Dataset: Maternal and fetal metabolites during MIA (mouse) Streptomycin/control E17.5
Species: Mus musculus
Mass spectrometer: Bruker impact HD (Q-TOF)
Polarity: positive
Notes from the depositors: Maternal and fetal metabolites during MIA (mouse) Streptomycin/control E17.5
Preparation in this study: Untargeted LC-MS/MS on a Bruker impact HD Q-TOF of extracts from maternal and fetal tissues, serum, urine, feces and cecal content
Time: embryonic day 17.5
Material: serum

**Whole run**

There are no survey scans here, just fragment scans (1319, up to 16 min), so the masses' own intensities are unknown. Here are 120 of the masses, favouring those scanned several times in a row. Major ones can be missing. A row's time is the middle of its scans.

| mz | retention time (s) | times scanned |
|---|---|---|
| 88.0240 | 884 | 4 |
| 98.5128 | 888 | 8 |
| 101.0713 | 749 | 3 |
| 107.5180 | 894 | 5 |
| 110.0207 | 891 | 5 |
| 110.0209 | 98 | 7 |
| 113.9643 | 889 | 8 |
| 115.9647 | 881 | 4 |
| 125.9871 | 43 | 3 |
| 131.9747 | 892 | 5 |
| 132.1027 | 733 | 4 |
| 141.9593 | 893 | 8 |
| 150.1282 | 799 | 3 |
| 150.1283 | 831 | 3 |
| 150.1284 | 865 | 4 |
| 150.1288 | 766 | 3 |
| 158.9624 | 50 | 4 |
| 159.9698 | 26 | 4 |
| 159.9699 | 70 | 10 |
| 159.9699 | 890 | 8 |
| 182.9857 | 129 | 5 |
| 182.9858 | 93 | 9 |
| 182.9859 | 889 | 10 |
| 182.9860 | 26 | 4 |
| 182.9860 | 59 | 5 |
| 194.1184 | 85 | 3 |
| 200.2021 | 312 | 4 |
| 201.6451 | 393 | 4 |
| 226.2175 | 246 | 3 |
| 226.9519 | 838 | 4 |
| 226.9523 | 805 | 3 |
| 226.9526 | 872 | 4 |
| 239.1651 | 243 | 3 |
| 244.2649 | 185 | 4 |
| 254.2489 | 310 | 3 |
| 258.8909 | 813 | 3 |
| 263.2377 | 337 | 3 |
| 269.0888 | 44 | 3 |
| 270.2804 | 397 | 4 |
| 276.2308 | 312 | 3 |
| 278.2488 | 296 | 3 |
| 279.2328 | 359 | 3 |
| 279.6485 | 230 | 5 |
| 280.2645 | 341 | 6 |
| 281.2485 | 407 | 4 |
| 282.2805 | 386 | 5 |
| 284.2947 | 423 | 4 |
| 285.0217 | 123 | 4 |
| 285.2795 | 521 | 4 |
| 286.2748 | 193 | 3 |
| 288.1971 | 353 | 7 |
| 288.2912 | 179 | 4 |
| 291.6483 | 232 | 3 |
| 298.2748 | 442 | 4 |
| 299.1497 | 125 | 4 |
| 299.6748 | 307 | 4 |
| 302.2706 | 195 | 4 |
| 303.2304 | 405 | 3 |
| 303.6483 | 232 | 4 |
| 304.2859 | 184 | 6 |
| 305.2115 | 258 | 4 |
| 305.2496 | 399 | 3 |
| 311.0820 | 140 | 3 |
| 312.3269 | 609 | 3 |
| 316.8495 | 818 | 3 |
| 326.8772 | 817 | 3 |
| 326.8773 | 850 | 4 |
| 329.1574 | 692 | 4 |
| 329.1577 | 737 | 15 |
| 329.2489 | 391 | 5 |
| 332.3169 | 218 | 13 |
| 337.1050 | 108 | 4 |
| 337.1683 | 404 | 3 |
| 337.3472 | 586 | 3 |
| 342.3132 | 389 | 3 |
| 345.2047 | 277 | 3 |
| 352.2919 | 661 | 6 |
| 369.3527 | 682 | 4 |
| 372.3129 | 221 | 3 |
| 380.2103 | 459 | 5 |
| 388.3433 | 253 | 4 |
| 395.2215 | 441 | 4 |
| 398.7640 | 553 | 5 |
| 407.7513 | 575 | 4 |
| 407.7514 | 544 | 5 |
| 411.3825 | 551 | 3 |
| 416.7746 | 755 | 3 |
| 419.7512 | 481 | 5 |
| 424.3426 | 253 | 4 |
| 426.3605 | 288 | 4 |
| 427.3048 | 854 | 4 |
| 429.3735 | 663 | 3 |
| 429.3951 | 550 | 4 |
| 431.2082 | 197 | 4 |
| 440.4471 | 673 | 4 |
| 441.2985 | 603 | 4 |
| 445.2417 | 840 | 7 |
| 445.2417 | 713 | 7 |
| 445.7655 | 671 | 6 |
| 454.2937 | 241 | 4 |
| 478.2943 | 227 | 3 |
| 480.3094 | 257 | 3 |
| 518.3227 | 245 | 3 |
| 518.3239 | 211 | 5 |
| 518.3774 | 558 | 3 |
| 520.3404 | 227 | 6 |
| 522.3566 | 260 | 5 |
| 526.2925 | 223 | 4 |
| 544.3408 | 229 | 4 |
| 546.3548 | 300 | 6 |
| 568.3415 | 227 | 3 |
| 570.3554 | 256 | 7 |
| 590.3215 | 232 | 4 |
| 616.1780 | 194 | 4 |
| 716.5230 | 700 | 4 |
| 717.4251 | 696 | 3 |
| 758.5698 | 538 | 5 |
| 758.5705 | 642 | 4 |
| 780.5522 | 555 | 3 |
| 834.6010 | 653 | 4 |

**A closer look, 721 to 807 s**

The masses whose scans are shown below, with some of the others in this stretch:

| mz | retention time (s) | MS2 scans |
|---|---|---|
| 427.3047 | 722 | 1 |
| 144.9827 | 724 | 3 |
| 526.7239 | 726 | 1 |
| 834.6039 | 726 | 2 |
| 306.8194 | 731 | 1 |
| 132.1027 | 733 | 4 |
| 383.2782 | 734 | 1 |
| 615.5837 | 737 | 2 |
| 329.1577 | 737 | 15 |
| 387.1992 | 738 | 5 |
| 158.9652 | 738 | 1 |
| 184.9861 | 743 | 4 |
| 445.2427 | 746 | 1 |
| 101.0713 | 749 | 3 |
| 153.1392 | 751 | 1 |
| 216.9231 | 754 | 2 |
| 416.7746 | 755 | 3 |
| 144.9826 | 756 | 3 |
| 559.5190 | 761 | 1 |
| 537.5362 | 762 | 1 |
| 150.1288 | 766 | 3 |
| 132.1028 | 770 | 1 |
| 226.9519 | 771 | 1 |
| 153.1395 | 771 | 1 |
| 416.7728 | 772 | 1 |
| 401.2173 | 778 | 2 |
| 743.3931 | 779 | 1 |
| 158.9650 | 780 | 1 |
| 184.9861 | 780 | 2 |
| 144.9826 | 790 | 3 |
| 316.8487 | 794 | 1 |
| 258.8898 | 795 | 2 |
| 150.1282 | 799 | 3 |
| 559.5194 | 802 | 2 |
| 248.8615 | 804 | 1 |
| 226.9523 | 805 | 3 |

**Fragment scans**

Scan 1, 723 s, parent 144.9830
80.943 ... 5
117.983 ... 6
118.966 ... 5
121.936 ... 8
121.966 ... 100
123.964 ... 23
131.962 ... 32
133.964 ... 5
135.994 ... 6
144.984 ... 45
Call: Likely inorganic or metal-containing ion.

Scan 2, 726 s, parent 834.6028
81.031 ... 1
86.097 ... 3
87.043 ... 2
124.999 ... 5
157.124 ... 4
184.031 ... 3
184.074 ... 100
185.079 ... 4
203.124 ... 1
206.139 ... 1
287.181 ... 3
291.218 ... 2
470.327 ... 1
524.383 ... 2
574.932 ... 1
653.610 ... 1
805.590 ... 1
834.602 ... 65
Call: PC 40:6, C48H84NO8P, [M+H]+; phosphatidylcholine by its class-specific fragments.
Fragment ions: 124.999: C2H6O4P+ | 184.074: C5H15NO4P+ | 834.602: C48H85NO8P+ (precursor)

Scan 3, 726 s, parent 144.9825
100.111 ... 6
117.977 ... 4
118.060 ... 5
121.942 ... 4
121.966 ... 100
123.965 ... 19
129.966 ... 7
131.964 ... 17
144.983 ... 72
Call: Likely inorganic or metal-containing ion.

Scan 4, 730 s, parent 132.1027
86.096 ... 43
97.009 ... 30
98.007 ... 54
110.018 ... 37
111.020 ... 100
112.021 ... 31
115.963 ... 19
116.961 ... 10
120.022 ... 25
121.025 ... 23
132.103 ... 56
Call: Ion C6H14NO2+, likely [M+H]+ of C6H13NO2; structure open. Much of the strong signal is not assigned to this ion.

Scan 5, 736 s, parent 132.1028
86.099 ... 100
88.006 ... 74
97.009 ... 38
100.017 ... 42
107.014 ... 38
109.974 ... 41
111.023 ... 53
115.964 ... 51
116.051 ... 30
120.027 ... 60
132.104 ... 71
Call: Composition C6H14NO2+; not identified further. Much of the strong signal is not assigned to this ion.

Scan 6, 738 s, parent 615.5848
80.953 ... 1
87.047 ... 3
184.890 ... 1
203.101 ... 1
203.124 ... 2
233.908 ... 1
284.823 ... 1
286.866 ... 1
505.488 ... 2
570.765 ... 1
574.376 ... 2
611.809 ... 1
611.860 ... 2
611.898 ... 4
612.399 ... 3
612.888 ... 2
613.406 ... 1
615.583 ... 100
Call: Composition C38H76N2NaO2+; not identified further. Another ion of the same compound would help confirm this.

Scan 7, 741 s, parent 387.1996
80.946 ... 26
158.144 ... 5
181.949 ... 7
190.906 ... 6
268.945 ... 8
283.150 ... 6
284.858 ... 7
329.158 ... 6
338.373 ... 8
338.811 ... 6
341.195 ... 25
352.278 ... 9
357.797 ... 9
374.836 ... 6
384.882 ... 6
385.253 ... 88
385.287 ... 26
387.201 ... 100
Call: Losses from the precursor: CH2O2 to 341.195. No formula scored well. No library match.

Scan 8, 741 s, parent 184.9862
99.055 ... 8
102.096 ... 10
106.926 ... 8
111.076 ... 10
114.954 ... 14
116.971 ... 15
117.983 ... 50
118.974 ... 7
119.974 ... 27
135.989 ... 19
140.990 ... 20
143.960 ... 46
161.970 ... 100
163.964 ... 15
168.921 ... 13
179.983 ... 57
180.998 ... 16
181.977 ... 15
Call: Likely inorganic or metal-containing ion.

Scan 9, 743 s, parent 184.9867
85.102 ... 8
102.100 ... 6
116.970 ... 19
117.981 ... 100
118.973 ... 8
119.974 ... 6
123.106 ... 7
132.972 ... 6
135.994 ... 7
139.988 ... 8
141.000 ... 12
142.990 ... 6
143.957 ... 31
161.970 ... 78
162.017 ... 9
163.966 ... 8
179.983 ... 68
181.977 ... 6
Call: Likely inorganic or metal-containing ion.

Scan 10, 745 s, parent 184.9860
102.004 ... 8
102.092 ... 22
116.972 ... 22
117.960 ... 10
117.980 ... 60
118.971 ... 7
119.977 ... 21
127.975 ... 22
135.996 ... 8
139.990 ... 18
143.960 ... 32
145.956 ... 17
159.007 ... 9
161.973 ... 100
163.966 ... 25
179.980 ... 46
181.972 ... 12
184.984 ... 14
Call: Likely inorganic or metal-containing ion.

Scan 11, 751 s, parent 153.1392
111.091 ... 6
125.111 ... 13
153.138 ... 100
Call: Tentative composition C9H17N2+. A better scan would help confirm this.

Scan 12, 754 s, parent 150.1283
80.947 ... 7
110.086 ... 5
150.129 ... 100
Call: Tentative composition C10H16N+. A better scan would help confirm this.

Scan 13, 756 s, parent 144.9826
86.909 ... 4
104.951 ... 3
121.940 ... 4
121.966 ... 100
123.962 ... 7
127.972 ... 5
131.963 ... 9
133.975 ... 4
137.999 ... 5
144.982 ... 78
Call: Likely inorganic or metal-containing ion.

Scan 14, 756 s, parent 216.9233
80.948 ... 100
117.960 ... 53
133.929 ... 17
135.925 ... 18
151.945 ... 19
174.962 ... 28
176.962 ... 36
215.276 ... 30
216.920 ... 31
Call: Likely inorganic or metal-containing ion. A better scan would help confirm this.

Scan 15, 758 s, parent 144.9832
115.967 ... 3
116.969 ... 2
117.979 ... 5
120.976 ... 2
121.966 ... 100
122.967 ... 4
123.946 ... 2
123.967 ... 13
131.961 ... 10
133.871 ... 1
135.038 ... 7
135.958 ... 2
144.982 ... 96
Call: Likely inorganic or metal-containing ion.

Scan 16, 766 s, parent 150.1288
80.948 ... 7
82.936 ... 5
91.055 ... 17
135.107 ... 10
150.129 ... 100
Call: Tentative composition C10H16N+.

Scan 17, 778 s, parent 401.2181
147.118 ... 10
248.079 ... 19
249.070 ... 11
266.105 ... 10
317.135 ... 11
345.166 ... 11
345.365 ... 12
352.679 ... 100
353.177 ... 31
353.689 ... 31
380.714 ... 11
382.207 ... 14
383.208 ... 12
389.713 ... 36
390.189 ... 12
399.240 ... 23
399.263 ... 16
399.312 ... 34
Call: Losses from the precursor: H2O to 383.208. No formula scored well. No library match.

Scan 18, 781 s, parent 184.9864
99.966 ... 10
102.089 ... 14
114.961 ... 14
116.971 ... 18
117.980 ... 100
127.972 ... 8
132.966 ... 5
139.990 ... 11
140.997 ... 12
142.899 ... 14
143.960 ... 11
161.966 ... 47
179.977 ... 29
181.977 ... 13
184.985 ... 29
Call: Likely inorganic or metal-containing ion.

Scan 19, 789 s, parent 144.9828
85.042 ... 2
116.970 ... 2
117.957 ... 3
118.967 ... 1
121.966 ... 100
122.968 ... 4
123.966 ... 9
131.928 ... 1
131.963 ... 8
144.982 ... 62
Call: Likely inorganic or metal-containing ion.

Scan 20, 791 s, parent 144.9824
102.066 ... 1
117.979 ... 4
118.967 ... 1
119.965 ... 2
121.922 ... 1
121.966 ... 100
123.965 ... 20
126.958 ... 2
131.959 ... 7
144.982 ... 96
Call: Likely inorganic or metal-containing ion.

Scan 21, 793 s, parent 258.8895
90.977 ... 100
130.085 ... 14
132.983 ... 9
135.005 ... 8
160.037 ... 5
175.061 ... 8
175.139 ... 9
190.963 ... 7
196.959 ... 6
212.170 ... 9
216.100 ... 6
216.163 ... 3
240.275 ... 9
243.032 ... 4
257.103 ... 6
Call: Likely inorganic or metal-containing ion. A better scan would help confirm this.

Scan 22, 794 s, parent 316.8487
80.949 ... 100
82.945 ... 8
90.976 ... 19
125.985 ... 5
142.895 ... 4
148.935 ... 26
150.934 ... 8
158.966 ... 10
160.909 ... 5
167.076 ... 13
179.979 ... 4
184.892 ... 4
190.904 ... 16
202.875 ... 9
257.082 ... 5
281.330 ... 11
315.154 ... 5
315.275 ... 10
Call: Likely inorganic or metal-containing ion.

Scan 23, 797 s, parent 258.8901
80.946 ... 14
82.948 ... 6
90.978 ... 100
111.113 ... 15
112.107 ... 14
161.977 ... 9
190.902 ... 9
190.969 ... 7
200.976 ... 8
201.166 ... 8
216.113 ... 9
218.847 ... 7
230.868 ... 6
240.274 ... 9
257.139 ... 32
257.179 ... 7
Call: Likely inorganic or metal-containing ion. A better scan would help confirm this.

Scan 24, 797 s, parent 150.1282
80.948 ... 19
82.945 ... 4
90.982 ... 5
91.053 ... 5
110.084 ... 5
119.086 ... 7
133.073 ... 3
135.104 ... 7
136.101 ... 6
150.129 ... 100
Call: Composition C10H16N+; not identified further.

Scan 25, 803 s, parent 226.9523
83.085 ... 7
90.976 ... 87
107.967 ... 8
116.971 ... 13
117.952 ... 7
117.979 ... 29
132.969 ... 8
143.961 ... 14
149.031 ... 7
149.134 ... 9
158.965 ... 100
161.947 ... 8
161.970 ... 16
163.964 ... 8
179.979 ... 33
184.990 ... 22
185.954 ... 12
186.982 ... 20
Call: Likely salt cluster ion. A better scan would help confirm this.

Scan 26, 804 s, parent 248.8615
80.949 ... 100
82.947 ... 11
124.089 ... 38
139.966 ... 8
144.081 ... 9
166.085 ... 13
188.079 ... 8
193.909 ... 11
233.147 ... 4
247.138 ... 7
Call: Likely inorganic or metal-containing ion.

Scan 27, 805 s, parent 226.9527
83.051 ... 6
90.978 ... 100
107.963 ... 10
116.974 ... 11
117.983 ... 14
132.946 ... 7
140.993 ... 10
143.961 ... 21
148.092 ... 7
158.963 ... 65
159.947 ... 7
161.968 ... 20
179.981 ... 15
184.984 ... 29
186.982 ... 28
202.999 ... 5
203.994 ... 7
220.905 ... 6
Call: Likely salt cluster ion. A better scan would help confirm this.

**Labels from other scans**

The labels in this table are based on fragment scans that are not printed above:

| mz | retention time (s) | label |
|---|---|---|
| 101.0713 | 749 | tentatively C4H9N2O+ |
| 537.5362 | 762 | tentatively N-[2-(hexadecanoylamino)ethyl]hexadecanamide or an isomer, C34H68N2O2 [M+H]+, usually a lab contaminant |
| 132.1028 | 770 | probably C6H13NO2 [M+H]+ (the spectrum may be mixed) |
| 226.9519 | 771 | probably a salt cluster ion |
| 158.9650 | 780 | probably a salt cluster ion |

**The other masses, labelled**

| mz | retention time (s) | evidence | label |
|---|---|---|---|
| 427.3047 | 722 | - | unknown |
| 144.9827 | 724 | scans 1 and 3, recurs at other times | probably an inorganic or metal-containing ion (perhaps background, or a peak's tail) |
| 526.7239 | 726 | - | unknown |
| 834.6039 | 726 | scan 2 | PC 40:6, C48H84NO8P [M+H]+ |
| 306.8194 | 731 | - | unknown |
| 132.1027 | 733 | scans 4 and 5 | probably C6H13NO2 [M+H]+ (the spectrum may be mixed) |
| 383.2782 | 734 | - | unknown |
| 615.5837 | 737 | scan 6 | probably C38H76N2NaO2+ |
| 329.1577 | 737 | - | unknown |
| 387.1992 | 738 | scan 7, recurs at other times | unknown (perhaps background, or a peak's tail) |
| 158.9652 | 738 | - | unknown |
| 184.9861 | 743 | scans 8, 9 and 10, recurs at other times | probably an inorganic or metal-containing ion (perhaps background, or a peak's tail) |
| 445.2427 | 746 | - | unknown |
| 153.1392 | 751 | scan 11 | tentatively C9H17N2+ |
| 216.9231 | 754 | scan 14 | probably an inorganic or metal-containing ion |
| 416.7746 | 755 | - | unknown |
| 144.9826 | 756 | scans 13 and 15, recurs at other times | probably an inorganic or metal-containing ion (perhaps background, or a peak's tail) |
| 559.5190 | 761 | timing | probably [M+Na]+ of the molecule that gives 537.5362 (tentatively N-[2-(hexadecanoylamino)ethyl]hexadecanamide or an isomer), usually a lab contaminant |
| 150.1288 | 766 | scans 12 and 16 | tentatively C10H16N+ |
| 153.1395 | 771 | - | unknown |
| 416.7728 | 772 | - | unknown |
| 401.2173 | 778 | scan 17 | unknown |
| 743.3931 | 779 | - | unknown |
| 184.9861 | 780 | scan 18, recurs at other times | probably an inorganic or metal-containing ion (perhaps background, or a peak's tail) |
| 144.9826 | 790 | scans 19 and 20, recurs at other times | probably an inorganic or metal-containing ion (perhaps background, or a peak's tail) |
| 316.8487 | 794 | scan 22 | probably an inorganic or metal-containing ion |
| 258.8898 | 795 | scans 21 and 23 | probably an inorganic or metal-containing ion |
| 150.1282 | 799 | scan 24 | probably C10H16N+ |
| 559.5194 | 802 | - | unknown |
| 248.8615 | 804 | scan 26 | probably an inorganic or metal-containing ion |
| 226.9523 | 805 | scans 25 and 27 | probably a salt cluster ion |

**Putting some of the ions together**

- At 762 s, 2 masses probably come from one molecule, tentatively N-[2-(hexadecanoylamino)ethyl]hexadecanamide or an isomer (C34H68N2O2), usually a lab contaminant: 537.5362 [M+H]+ and 559.5190 [M+Na]+.